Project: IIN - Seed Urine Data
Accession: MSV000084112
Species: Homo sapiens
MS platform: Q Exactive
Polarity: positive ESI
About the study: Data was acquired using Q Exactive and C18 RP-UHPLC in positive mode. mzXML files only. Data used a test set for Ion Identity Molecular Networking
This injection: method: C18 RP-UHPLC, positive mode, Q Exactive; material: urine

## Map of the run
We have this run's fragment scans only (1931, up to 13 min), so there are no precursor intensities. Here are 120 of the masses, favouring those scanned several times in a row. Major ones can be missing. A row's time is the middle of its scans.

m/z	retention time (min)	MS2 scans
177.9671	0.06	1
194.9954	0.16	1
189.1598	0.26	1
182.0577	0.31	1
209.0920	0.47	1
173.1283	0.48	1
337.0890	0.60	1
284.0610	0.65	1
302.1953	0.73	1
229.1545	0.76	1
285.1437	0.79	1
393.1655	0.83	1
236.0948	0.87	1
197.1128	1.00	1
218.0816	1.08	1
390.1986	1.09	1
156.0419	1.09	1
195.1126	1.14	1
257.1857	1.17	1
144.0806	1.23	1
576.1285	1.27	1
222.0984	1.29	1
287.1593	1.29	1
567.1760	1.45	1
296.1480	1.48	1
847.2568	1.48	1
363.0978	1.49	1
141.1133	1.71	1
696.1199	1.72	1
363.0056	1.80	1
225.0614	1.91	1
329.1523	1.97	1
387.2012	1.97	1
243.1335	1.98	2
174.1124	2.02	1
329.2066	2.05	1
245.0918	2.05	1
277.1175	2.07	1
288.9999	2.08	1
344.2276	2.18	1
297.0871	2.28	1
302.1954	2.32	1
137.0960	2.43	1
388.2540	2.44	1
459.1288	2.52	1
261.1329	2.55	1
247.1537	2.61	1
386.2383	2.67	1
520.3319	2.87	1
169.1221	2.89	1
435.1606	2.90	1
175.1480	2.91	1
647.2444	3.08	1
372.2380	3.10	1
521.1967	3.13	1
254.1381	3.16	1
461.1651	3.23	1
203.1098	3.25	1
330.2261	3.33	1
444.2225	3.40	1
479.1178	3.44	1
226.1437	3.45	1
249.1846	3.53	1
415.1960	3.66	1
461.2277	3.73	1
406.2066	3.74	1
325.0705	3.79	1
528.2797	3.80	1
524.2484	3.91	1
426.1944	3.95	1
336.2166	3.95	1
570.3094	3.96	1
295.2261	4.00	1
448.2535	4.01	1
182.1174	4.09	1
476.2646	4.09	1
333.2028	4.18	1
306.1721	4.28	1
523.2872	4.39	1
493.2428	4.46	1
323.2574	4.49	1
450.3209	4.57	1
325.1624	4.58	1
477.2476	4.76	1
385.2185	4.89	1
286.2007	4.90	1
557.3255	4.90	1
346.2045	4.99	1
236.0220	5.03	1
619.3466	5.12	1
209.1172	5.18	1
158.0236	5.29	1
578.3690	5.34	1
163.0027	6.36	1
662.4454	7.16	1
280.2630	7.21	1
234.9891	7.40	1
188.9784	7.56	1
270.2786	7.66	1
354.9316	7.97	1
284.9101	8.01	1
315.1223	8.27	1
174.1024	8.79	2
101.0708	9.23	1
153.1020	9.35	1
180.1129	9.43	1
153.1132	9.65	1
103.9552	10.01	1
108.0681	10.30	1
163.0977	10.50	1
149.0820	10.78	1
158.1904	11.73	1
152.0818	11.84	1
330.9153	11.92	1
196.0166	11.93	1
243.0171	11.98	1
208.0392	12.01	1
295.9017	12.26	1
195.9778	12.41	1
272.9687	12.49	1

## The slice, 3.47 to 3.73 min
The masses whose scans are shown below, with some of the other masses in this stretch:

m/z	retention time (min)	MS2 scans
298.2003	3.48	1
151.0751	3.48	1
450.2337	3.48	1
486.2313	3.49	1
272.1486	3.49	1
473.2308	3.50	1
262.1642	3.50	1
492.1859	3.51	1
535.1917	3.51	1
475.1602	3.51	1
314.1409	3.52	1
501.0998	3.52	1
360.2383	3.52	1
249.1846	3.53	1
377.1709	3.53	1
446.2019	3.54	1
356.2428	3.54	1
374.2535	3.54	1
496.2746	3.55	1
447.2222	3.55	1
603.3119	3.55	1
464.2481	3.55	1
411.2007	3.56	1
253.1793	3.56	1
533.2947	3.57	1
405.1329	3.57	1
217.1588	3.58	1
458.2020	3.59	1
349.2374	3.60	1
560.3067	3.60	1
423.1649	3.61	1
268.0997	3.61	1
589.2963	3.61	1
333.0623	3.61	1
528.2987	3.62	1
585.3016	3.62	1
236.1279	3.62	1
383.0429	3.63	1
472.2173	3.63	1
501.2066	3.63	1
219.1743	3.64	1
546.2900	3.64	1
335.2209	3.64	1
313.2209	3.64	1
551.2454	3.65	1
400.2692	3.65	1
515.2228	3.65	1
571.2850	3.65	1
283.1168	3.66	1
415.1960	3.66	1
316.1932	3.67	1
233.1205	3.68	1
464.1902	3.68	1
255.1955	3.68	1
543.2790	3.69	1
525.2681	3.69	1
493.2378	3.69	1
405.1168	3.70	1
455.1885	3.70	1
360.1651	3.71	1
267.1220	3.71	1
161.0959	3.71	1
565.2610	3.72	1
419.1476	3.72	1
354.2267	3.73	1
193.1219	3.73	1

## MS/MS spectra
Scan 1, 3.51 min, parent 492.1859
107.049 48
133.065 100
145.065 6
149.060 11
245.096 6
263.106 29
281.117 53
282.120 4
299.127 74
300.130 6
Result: Tentatively Enterolactone 3''-glucuronide, O=C1OCC(Cc2cccc(OC3OC(C(=O)O)C(O)C(O)C3O)c2)C1Cc1cccc(O)c1 or a related isomer (C24H26O10, [M+NH4]+). Likely class: Lignan glycosides.
Peak formulas, by exact mass: 107.049: C7H7O+ | 133.065: C9H9O+ | 145.065: C10H9O+ | 149.060: C9H9O2+ | 245.096: C18H13O+ | 263.106: C18H15O2+ | 281.117: C18H17O3+ | 299.127: C18H19O4+
Ranked candidates for C24H26O10 [M+NH4]+: Enterolactone 3''-glucuronide, O=C1OCC(Cc2cccc(OC3OC(C(=O)O)C(O)C(O)C3O)c2)C1Cc1cccc(O)c1 0.26 | Enterolactone 3'-glucuronide, O=C1OCC(Cc2cccc(O)c2)C1Cc1cccc(OC2OC(C(=O)O)C(O)C(O)C2O)c1 0.24 | none of these 0.50

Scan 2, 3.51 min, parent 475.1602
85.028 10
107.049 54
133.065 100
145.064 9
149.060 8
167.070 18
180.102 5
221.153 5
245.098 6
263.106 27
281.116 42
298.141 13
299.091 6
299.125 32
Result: Appears at about the same time as scan 1, and the two masses fit one molecule, C24H26O10, as [M+NH4]+ there and [M+H]+ here. So this ion is probably C24H27O10+.
Peak formulas, by exact mass: 85.028: C4H5O2+ | 107.049: C7H7O+ | 133.065: C9H9O+ | 145.064: C10H9O+ | 149.060: C9H9O2+ | 167.070: C9H11O3+ | 221.153: C14H21O2+ | 263.106: C18H15O2+ | 281.116: C18H17O3+ | 298.141: C15H22O6+• | 299.091: C17H15O5+
Ranked candidates for C24H26O10 [M+H]+: Enterolactone 3''-glucuronide, O=C1OCC(Cc2cccc(OC3OC(C(=O)O)C(O)C(O)C3O)c2)C1Cc1cccc(O)c1 0.13 | Enterolactone 3'-glucuronide, O=C1OCC(Cc2cccc(O)c2)C1Cc1cccc(OC2OC(C(=O)O)C(O)C(O)C2O)c1 0.10 | none of these 0.77

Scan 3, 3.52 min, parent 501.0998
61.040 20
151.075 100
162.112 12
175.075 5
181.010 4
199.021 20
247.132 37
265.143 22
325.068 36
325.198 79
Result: C22H22NaO12+; most likely C22H22O12 as [M+Na]+. No structure assigned.
Peak formulas, by exact mass: 151.075: C9H11O2+ | 175.075: C11H11O2+ | 181.010: C6H6NaO5+ | 199.021: C6H8NaO6+ | 247.132: C15H19O3+ | 325.068: C16H14NaO6+
Ranked candidates for C22H22O12 [M+Na]+: Hesperetin 3'-O-glucuronide, COc1ccc(C2CC(=O)c3c(O)cc(O)cc3O2)cc1OC1OC(C(=O)O)C(O)C(O)C1O 0.10 | Hesperetin 7-O-glucuronide, COc1ccc(C2CC(=O)c3c(O)cc(OC4OC(C(=O)O)C(O)C(O)C4O)cc3O2)cc1O 0.05 | none of these 0.85

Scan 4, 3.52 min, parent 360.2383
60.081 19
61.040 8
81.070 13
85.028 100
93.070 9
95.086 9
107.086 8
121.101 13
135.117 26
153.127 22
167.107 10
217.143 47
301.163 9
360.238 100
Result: acylcarnitine; CAR 11:1;O2; C18H33NO6; [M+H]+. Only the carbons, unsaturation and extra oxygens of the chain are known.
Peak formulas, by exact mass: 60.081: C3H10N+ | 81.070: C6H9+ | 85.028: C4H5O2+ | 93.070: C7H9+ | 95.086: C7H11+ | 107.086: C8H11+ | 121.101: C9H13+ | 135.117: C10H15+ | 153.127: C10H17O+ | 167.107: C10H15O2+ | 217.143: C11H21O4+ | 360.238: precursor

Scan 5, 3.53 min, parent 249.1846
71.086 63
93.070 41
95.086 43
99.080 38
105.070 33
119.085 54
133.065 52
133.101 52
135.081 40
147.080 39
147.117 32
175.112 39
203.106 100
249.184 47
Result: Ion formula C16H25O2+; adduct and structure open.
Peak formulas, by exact mass: 71.086: C5H11+ | 93.070: C7H9+ | 95.086: C7H11+ | 99.080: C6H11O+ | 105.070: C8H9+ | 119.085: C9H11+ | 133.065: C9H9O+ | 133.101: C10H13+ | 135.081: C9H11O+ | 147.080: C10H11O+ | 147.117: C11H15+ | 175.112: C12H15O+ loss of C4H10O | 249.184: precursor

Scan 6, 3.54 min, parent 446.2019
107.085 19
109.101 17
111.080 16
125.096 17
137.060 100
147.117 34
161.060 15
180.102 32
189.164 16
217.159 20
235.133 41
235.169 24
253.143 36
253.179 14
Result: Tentative composition C20H32NO10+.
Peak formulas, by exact mass: 107.085: C8H11+ | 109.101: C8H13+ | 111.080: C7H11O+ | 125.096: C8H13O+ | 137.060: C8H9O2+ | 147.117: C11H15+ | 161.060: C10H9O2+ | 180.102: C10H14NO2+ | 189.164: C14H21+ | 217.159: C15H21O+ | 235.133: C14H19O3+ | 235.169: C15H23O2+ | 253.143: C14H21O4+ | 253.179: C15H25O3+

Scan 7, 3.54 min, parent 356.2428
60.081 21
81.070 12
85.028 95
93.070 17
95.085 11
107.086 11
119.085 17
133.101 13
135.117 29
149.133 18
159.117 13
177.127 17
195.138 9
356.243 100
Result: Lipid: CAR 12:2;O (C19H33NO5, [M+H]+). The places of the oxygens and of any double bond are not determined.
Peak formulas, by exact mass: 60.081: C3H10N+ | 81.070: C6H9+ | 85.028: C4H5O2+ | 93.070: C7H9+ | 95.085: C7H11+ | 107.086: C8H11+ | 119.085: C9H11+ | 133.101: C10H13+ | 135.117: C10H15+ | 149.133: C11H17+ | 159.117: C12H15+ | 177.127: C12H17O+ | 195.138: C12H19O2+ | 356.243: precursor

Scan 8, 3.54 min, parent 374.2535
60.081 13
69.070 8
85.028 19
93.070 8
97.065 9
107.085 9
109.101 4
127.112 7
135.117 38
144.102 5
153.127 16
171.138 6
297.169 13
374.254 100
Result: Lipid: CAR 12:1;O2 (C19H35NO6, [M+H]+).
Peak formulas, by exact mass: 60.081: C3H10N+ | 69.070: C5H9+ | 85.028: C4H5O2+ | 93.070: C7H9+ | 97.065: C6H9O+ | 107.085: C8H11+ | 109.101: C8H13+ | 127.112: C8H15O+ | 135.117: C10H15+ | 144.102: C7H14NO2+ | 153.127: C10H17O+ | 171.138: C10H19O2+ | 297.169: C16H25O5+ | 374.254: precursor

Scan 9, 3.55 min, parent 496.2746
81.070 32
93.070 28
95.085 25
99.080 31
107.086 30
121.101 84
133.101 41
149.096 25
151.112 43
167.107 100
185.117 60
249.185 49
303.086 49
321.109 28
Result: C22H42NO11+; most likely C22H38O11 as [M+NH4]+. No structure assigned.
Peak formulas, by exact mass: 81.070: C6H9+ | 93.070: C7H9+ | 95.085: C7H11+ | 99.080: C6H11O+ | 107.086: C8H11+ | 121.101: C9H13+ | 133.101: C10H13+ | 149.096: C10H13O+ | 151.112: C10H15O+ | 167.107: C10H15O2+ | 185.117: C10H17O3+ | 249.185: C16H25O2+

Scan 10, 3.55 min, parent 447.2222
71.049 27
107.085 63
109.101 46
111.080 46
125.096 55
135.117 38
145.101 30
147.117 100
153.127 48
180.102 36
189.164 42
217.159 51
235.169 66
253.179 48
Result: Ion formula C21H35O10+; adduct and structure open.
Peak formulas, by exact mass: 71.049: C4H7O+ | 107.085: C8H11+ | 109.101: C8H13+ | 111.080: C7H11O+ | 125.096: C8H13O+ | 135.117: C10H15+ | 145.101: C11H13+ | 147.117: C11H15+ | 153.127: C10H17O+ | 189.164: C14H21+ | 217.159: C15H21O+ | 235.169: C15H23O2+ | 253.179: C15H25O3+

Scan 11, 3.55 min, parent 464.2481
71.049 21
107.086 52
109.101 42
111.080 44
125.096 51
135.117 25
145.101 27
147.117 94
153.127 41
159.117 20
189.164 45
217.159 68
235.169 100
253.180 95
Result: C21H38NO10+; most likely C21H34O10 as [M+NH4]+. No structure assigned.
Peak formulas, by exact mass: 71.049: C4H7O+ | 107.086: C8H11+ | 109.101: C8H13+ | 111.080: C7H11O+ | 125.096: C8H13O+ | 135.117: C10H15+ | 145.101: C11H13+ | 147.117: C11H15+ | 153.127: C10H17O+ | 159.117: C12H15+ | 189.164: C14H21+ | 217.159: C15H21O+ | 235.169: C15H23O2+ | 253.180: C15H25O3+

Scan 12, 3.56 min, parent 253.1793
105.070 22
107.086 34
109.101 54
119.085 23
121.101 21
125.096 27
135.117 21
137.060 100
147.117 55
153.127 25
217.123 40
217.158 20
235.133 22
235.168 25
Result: Ion formula C15H25O3+; adduct and structure open.
Peak formulas, by exact mass: 105.070: C8H9+ | 107.086: C8H11+ | 109.101: C8H13+ | 119.085: C9H11+ | 121.101: C9H13+ | 125.096: C8H13O+ | 135.117: C10H15+ | 137.060: C8H9O2+ | 147.117: C11H15+ | 153.127: C10H17O+ | 217.158: C15H21O+ loss of 2 H2O

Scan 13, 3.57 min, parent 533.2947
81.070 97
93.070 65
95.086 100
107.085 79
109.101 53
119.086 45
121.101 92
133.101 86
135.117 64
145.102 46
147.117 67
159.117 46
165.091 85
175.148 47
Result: Ranked ion formulas (unconfirmed): C26H45O11+ 0.87. Assuming C26H45O11+: assigned product ions: 175.148 C13H19+, 165.091 C10H13O2+, 159.117 C12H15+, 147.117 C11H15+, 145.102 C11H13+, 135.117 C10H15+, 133.101 C10H13+, 121.101 C9H13+, 119.086 C9H11+, 109.101 C8H13+, 107.085 C8H11+, 95.086 C7H11+, 93.070 C7H9+, 81.070 C6H9+.

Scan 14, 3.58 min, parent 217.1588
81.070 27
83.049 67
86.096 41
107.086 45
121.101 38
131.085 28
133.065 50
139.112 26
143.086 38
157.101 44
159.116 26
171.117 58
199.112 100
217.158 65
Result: Mass differences fit C2H6O to 171.117, C6H6 to 139.112. Low-mass fragments fit 171.117 C13H15+, 159.116 C12H15+, 157.101 C12H13+, 143.086 C11H11+, 139.112 C9H15O+, 131.085 C10H11+, 121.101 C9H13+, 107.086 C8H11+, 83.049 C5H7O+, 81.070 C6H9+.

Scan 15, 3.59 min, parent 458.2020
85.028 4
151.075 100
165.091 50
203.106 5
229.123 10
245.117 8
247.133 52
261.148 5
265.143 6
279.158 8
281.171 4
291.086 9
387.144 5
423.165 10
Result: C21H32NO10+; most likely C21H28O10 as [M+NH4]+. No structure assigned. Likely class: Organooxygen compounds.
Peak formulas, by exact mass: 85.028: C4H5O2+ | 151.075: C9H11O2+ | 165.091: C10H13O2+ | 203.106: C13H15O2+ | 229.123: C15H17O2+ | 245.117: C15H17O3+ | 247.133: C15H19O3+ | 261.148: C16H21O3+ | 265.143: C15H21O4+ | 279.158: C16H23O4+ | 387.144: C21H23O7+ | 423.165: C21H27O9+ loss of H2O + NH3
Ranked candidates for C21H28O10 [M+NH4]+: gamma-CEHC glucuronide, Cc1c(OC2OC(C(=O)O)C(O)C(O)C2O)cc2c(c1C)OC(C)(CCC(=O)O)CC2 0.20 | none of these 0.80

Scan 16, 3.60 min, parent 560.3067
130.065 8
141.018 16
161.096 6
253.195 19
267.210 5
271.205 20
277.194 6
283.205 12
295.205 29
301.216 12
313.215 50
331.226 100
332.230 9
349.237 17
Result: C27H46NO11+; most likely C27H42O11 as [M+NH4]+. No structure assigned.
Peak formulas, by exact mass: 141.018: C6H5O4+ | 161.096: C11H13O+ | 253.195: C19H25+ | 267.210: C20H27+ | 271.205: C19H27O+ | 277.194: C21H25+ | 283.205: C20H27O+ | 295.205: C21H27O+ | 301.216: C20H29O2+ | 331.226: C21H31O3+ | 349.237: C21H33O4+
Ranked candidates for C27H42O11 [M+NH4]+: CC12CCC(OC3OC(C(=O)O)C(O)C(O)C3O)CC1CCC1C2C(O)CC2(C)C1CCC2(O)C(=O)CO 0.12 | Cortolone-3-glucuronide, CC12CC(OC3OC(C(=O)O)C(O)C(O)C3O)CCC1CCC1C2C(=O)CC2(C)C1CCC2(O)C(O)CO 0.09 | none of these 0.79

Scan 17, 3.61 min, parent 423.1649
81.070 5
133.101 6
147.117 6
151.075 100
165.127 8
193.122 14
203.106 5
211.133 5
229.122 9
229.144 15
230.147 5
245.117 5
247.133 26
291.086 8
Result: Appears at about the same time as scan 15, and together they fit one molecule, C21H28O10, as [M+NH4]+ there and [M+H-H2O]+ here. That would make the ion C21H27O9+.
Peak formulas, by exact mass: 81.070: C6H9+ | 133.101: C10H13+ | 147.117: C11H15+ | 151.075: C9H11O2+ | 165.127: C11H17O+ | 193.122: C12H17O2+ | 203.106: C13H15O2+ | 211.133: C12H19O3+ | 229.122: C15H17O2+ | 229.144: C12H21O4+ | 245.117: C15H17O3+ | 247.133: C15H19O3+ | 291.086: C15H15O6+

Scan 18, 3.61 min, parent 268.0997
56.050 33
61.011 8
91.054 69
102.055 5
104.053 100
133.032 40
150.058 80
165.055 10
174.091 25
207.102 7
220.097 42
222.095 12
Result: Level 2: C13H17NO3S | [M+H]+ | CSCCC(NC(=O)Cc1ccccc1)C(=O)O.
Peak formulas, by exact mass: 56.050: C3H6N+ | 61.011: C2H5S+ | 91.054: C7H7+ benzyl/tropylium | 102.055: C4H8NO2+ | 104.053: C4H10NS+ | 133.032: C5H9O2S+ (*C(CCSC)C(=O)O) | 150.058: C5H12NO2S+ (*NC(CCSC)C(=O)O) | 174.091: C11H12NO+ loss of C2H6O2S | 220.097: C12H14NO3+ loss of CH4S | 222.095: C12H16NOS+ loss of CH2O2

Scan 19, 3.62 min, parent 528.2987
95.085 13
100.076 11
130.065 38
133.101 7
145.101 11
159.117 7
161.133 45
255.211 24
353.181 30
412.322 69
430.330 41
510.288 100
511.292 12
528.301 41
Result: C27H46NO7S+; most likely C27H45NO7S as [M+H]+. No structure assigned.
Peak formulas, by exact mass: 95.085: C7H11+ | 100.076: C5H10NO+ | 130.065: C9H8N+ | 133.101: C10H13+ | 145.101: C11H13+ | 159.117: C12H15+ | 161.133: C12H17+ | 255.211: C19H27+ | 430.330: C27H44NO3+ loss of H2O4S | 510.288: C27H44NO6S+ loss of H2O | 528.301: precursor

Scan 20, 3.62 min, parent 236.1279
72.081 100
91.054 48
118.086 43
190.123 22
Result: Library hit: CC(C)C(NC(=O)Cc1ccccc1)C(=O)O; C13H17NO3; [M+H]+.
Peak formulas, by exact mass: 72.081: C4H10N+ valine immonium | 91.054: C7H7+ benzyl/tropylium | 118.086: C5H12NO2+ (*NC(C(=O)O)C(C)C) | 190.123: C12H16NO+ loss of CH2O2

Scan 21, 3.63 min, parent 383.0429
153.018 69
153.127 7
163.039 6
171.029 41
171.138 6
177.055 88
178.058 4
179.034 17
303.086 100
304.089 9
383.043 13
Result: C16H15O9S+; most likely C16H14O9S as [M+H]+. No structure assigned.
Peak formulas, by exact mass: 153.018: C7H5O4+ | 163.039: C9H7O3+ | 171.029: C7H7O5+ | 177.055: C10H9O3+ | 179.034: C9H7O4+ | 303.086: C16H15O6+ loss of SO3 | 383.043: precursor
Ranked candidates for C16H14O9S [M+H]+: hesperetin 3'-O-sulfate, COc1ccc(C2CC(=O)c3c(O)cc(O)cc3O2)cc1OS(=O)(=O)O 0.08 | Hesperetin 5-sulfate, COc1ccc(C2CC(=O)c3c(cc(O)cc3OS(=O)(=O)O)O2)cc1O 0.03 | COc1ccc(C=CC(=O)c2c(O)cc(O)cc2O)cc1OS(=O)(=O)O 0.03 | none of these 0.86

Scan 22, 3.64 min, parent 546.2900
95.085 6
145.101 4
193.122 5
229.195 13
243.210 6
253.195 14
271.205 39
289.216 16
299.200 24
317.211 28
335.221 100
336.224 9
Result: C26H44NO11+; most likely C26H40O11 as [M+NH4]+. No structure assigned.
Peak formulas, by exact mass: 95.085: C7H11+ | 145.101: C11H13+ | 193.122: C12H17O2+ | 229.195: C17H25+ | 243.210: C18H27+ | 253.195: C19H25+ | 271.205: C19H27O+ | 289.216: C19H29O2+ | 299.200: C20H27O2+ | 317.211: C20H29O3+ | 335.221: C20H31O4+

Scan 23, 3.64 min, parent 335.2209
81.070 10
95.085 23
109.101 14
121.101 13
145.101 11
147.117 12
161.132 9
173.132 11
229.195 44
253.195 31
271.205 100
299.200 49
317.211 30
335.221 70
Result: Ion formula C20H31O4+; adduct and structure open.
Peak formulas, by exact mass: 81.070: C6H9+ | 95.085: C7H11+ | 109.101: C8H13+ | 121.101: C9H13+ | 145.101: C11H13+ | 147.117: C11H15+ | 161.132: C12H17+ | 173.132: C13H17+ | 229.195: C17H25+ | 253.195: C19H25+ | 271.205: C19H27O+ loss of CH2O2 + H2O | 299.200: C20H27O2+ loss of 2 H2O | 317.211: C20H29O3+ loss of H2O | 335.221: precursor

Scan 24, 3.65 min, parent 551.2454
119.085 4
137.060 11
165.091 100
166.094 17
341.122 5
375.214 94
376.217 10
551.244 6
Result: Appears at about the same time as scan 22, and together they fit one molecule, C26H40O11, as [M+NH4]+ there and [M+Na]+ here. That would make the ion C26H40NaO11+.
Peak formulas, by exact mass: 119.085: C9H11+ | 137.060: C8H9O2+ | 165.091: C10H13O2+ | 375.214: C20H32NaO5+ | 551.244: precursor

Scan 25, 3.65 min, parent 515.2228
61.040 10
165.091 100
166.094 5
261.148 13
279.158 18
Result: Ranked ion formulas (unconfirmed): C23H35N2O11+ 0.61. Assuming C23H35N2O11+: assigned ions: 279.158 C16H23O4+, 261.148 C16H21O3+, 165.091 C10H13O2+.

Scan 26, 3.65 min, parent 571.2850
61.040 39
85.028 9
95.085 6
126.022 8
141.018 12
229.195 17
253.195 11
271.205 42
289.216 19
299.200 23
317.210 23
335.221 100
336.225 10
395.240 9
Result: Low-mass fragments fit 141.018 C6H5O4+, 95.085 C7H11+, 85.028 C4H5O2+. Ranked ion formulas (unconfirmed): C27H43N2O11+ 0.32.

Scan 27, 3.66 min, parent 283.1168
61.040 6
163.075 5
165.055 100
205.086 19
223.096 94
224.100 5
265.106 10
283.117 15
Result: Tentative composition C14H19O6+. May be an in-source fragment.
Peak formulas, by exact mass: 163.075: C10H11O2+ | 165.055: C9H9O3+ | 205.086: C12H13O3+ loss of C2H6O3 | 223.096: C12H15O4+ loss of C2H4O2 | 265.106: C14H17O5+ loss of H2O | 283.117: precursor

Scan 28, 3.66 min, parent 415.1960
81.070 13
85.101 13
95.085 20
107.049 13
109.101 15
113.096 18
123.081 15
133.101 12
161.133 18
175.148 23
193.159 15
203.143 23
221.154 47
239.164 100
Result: Ion formula C20H31O9+; adduct and structure open.
Peak formulas, by exact mass: 81.070: C6H9+ | 85.101: C6H13+ | 95.085: C7H11+ | 107.049: C7H7O+ | 109.101: C8H13+ | 113.096: C7H13O+ | 123.081: C8H11O+ | 133.101: C10H13+ | 161.133: C12H17+ | 175.148: C13H19+ | 193.159: C13H21O+ | 203.143: C14H19O+ | 221.154: C14H21O2+ | 239.164: C14H23O3+

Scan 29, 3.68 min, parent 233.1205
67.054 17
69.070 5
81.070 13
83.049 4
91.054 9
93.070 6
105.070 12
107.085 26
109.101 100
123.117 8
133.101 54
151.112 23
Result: Ranked ion formulas (unconfirmed): C11H21O3S+ 0.77. Assuming C11H21O3S+: fragments: 151.112 C10H15O+, 133.101 C10H13+, 123.117 C9H15+, 109.101 C8H13+, 107.085 C8H11+, 105.070 C8H9+, 93.070 C7H9+, 91.054 C7H7+, 83.049 C5H7O+, 81.070 C6H9+, 69.070 C5H9+, 67.054 C5H7+.

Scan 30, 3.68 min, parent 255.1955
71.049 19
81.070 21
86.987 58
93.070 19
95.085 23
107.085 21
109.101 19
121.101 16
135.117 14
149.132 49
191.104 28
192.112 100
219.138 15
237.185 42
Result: Ion formula C15H27O3+; adduct and structure open.
Peak formulas, by exact mass: 71.049: C4H7O+ | 81.070: C6H9+ | 93.070: C7H9+ | 95.085: C7H11+ | 107.085: C8H11+ | 109.101: C8H13+ | 121.101: C9H13+ | 135.117: C10H15+ | 149.132: C11H17+ | 237.185: C15H25O2+ loss of H2O
Ranked candidates for C15H26O3 [M+H]+: CC(=O)C1CC2(O)C(C(C)C)CCC2(C)CC1O 0.05 | 3,4-Dihydroxydihydroagarofuran, CC1(C)OC23CC1CCC2(C)CCC(O)C3(C)O 0.05 | none of these 0.90

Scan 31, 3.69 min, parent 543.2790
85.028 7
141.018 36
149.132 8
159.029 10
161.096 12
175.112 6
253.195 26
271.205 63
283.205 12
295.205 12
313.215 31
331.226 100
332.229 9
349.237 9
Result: C27H43O11+; most likely C27H42O11 as [M+H]+. No structure assigned. Likely class: Steroids and steroid derivatives.
Peak formulas, by exact mass: 85.028: C4H5O2+ | 141.018: C6H5O4+ | 149.132: C11H17+ | 159.029: C6H7O5+ | 161.096: C11H13O+ | 175.112: C12H15O+ | 253.195: C19H25+ | 271.205: C19H27O+ | 283.205: C20H27O+ | 295.205: C21H27O+ | 313.215: C21H29O2+ | 331.226: C21H31O3+ | 349.237: C21H33O4+
Ranked candidates for C27H42O11 [M+H]+: CC12CCC(OC3OC(C(=O)O)C(O)C(O)C3O)CC1CCC1C2C(=O)CC2(C)C1CCC2(O)C(O)CO 0.23 | Cortolone-3-glucuronide, CC12CC(OC3OC(C(=O)O)C(O)C(O)C3O)CCC1CCC1C2C(=O)CC2(C)C1CCC2(O)C(O)CO 0.13 | CC12CCC(O)CC1CCC1C2C(O)CC2(C)C1CCC2(O)C(=O)COC1OC(C(=O)O)C(O)C(O)C1O 0.05 | none of these 0.59

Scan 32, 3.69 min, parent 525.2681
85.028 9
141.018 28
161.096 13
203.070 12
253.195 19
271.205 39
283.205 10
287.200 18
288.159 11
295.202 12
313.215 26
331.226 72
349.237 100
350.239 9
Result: Comes out with scan 31, and together they fit one molecule, C27H42O11, as [M+H]+ there and [M+H-H2O]+ here. From this scan alone: Tentatively CC12CC(=O)C3C(CCC4CC(O)CCC43C)C1CCC2C(=O)COC1OC(C(=O)O)C(O)C(O)C1O or a related isomer (C27H40O10, [M+H]+). Likely class: Steroids and steroid derivatives.
Peak formulas, by exact mass: 85.028: C4H5O2+ | 141.018: C6H5O4+ | 161.096: C11H13O+ | 203.070: C12H11O3+ | 253.195: C19H25+ | 271.205: C19H27O+ | 283.205: C20H27O+ | 287.200: C19H27O2+ | 331.226: C21H31O3+ | 349.237: C21H33O4+
Ranked candidates for C27H40O10 [M+H]+: CC12CC(=O)C3C(CCC4CC(O)CCC43C)C1CCC2C(=O)COC1OC(C(=O)O)C(O)C(O)C1O 0.28 | none of these 0.72

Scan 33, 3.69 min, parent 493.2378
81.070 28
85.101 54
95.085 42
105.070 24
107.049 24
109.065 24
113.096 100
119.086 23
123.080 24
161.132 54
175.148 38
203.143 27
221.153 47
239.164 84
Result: Low-mass fragments fit 161.132 C12H17+, 123.080 C8H11O+, 119.086 C9H11+, 113.096 C7H13O+, 109.065 C7H9O+, 107.049 C7H7O+, 105.070 C8H9+, 95.085 C7H11+, 85.101 C6H13+, 81.070 C6H9+. Ranked ion formulas (unconfirmed): C21H37N2O11+ 0.40; C33H33O4+ 0.21.

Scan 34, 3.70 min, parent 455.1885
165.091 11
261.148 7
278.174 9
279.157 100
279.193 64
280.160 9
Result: Tentative composition C20H32NaO10+.
Peak formulas, by exact mass: 165.091: C10H13O2+ | 261.148: C16H21O3+ | 279.157: C14H24NaO4+ | 279.193: C15H28NaO3+

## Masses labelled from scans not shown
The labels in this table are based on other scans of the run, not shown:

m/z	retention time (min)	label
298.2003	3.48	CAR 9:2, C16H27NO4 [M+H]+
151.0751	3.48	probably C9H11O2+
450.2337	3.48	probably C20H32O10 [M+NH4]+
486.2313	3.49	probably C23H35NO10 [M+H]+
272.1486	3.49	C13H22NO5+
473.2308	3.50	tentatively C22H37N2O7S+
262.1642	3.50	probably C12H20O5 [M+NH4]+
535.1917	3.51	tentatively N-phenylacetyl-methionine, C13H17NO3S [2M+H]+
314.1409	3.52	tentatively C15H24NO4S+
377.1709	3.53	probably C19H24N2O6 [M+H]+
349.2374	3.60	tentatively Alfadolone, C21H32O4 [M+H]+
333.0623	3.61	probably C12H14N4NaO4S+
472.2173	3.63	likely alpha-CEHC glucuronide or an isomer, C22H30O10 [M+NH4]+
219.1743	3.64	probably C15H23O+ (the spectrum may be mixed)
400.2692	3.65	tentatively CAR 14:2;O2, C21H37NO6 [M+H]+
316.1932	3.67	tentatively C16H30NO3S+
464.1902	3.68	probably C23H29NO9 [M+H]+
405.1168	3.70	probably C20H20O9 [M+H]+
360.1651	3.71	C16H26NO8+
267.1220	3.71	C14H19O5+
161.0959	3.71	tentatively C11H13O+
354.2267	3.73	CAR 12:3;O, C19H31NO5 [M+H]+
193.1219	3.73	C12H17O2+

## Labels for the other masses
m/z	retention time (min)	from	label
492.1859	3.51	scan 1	tentatively Enterolactone 3''-glucuronide or an isomer, C24H26O10 [M+NH4]+
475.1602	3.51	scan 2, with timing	probably [M+H]+ of the molecule that gives 492.1859 (tentatively Enterolactone 3''-glucuronide or an isomer)
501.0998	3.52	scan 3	probably C22H22O12 [M+Na]+
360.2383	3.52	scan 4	CAR 11:1;O2, C18H33NO6 [M+H]+
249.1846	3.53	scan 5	C16H25O2+
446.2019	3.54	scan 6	tentatively C20H32NO10+
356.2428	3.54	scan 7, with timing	CAR 12:2;O, C19H33NO5 [M+H]+, though it may just be [M+H-H2O]+ of the molecule that gives 374.2535 (CAR 12:1;O2)
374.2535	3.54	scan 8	CAR 12:1;O2, C19H35NO6 [M+H]+
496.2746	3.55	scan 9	probably C22H38O11 [M+NH4]+
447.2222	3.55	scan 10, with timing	probably [M+H]+ of the molecule that gives 464.2481 (C21H34O10)
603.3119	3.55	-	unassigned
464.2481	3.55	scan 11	probably C21H34O10 [M+NH4]+
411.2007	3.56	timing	probably [M+H-2H2O]+ of the molecule that gives 464.2481 (C21H34O10)
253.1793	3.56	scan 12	C15H25O3+
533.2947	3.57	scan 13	unassigned
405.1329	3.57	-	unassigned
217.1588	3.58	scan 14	unassigned
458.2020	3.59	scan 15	probably C21H28O10 [M+NH4]+
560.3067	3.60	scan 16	probably C27H42O11 [M+NH4]+
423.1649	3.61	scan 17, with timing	probably [M+H-H2O]+ of the molecule that gives 458.2020 (C21H28O10)
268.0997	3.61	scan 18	putatively CSCCC(NC(=O)Cc1ccccc1)C(=O)O, C13H17NO3S [M+H]+
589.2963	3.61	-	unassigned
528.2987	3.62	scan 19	probably C27H45NO7S [M+H]+
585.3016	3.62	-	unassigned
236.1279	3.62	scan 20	putatively CC(C)C(NC(=O)Cc1ccccc1)C(=O)O, C13H17NO3 [M+H]+
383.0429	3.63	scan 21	probably C16H14O9S [M+H]+
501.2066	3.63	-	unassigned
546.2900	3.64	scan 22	probably C26H40O11 [M+NH4]+
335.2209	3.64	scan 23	C20H31O4+
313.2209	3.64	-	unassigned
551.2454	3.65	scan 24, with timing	probably [M+Na]+ of the molecule that gives 546.2900 (C26H40O11)
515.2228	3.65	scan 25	unassigned
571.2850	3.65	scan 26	unassigned
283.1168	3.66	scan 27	tentatively C14H19O6+
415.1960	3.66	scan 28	C20H31O9+
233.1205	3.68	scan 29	unassigned
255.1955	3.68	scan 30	C15H27O3+
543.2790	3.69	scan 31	probably C27H42O11 [M+H]+
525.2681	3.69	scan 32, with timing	tentatively CC12CC(=O)C3C(CCC4CC(O)CCC43C)C1CCC2C(=O)COC1OC(C(=O)O)C(O)C(O)C1O or an isomer, C27H40O10 [M+H]+, though it may just be [M+H-H2O]+ of the molecule that gives 543.2790 (C27H42O11)
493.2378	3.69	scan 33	unassigned
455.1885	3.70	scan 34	tentatively C20H32NaO10+
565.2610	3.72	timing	probably [M+Na]+ of the molecule that gives 543.2790 (C27H42O11)
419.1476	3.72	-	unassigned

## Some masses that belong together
- At 3.51 min, 2 masses probably come from one molecule, tentatively Enterolactone 3''-glucuronide or an isomer (C24H26O10): 492.1859 [M+NH4]+ and 475.1602 [M+H]+.
- At 3.55 min, 3 masses probably come from one molecule, C21H34O10: 464.2481 [M+NH4]+, 447.2222 [M+H]+ and 411.2007 [M+H-2H2O]+.
- At 3.59 min, 2 masses probably come from one molecule, C21H28O10: 458.2020 [M+NH4]+ and 423.1649 [M+H-H2O]+.
- At 3.64 min, 2 masses probably come from one molecule, C26H40O11: 546.2900 [M+NH4]+ and 551.2454 [M+Na]+.
- At 3.69 min, 2 masses probably come from one molecule, C27H42O11: 543.2790 [M+H]+ and 565.2610 [M+Na]+.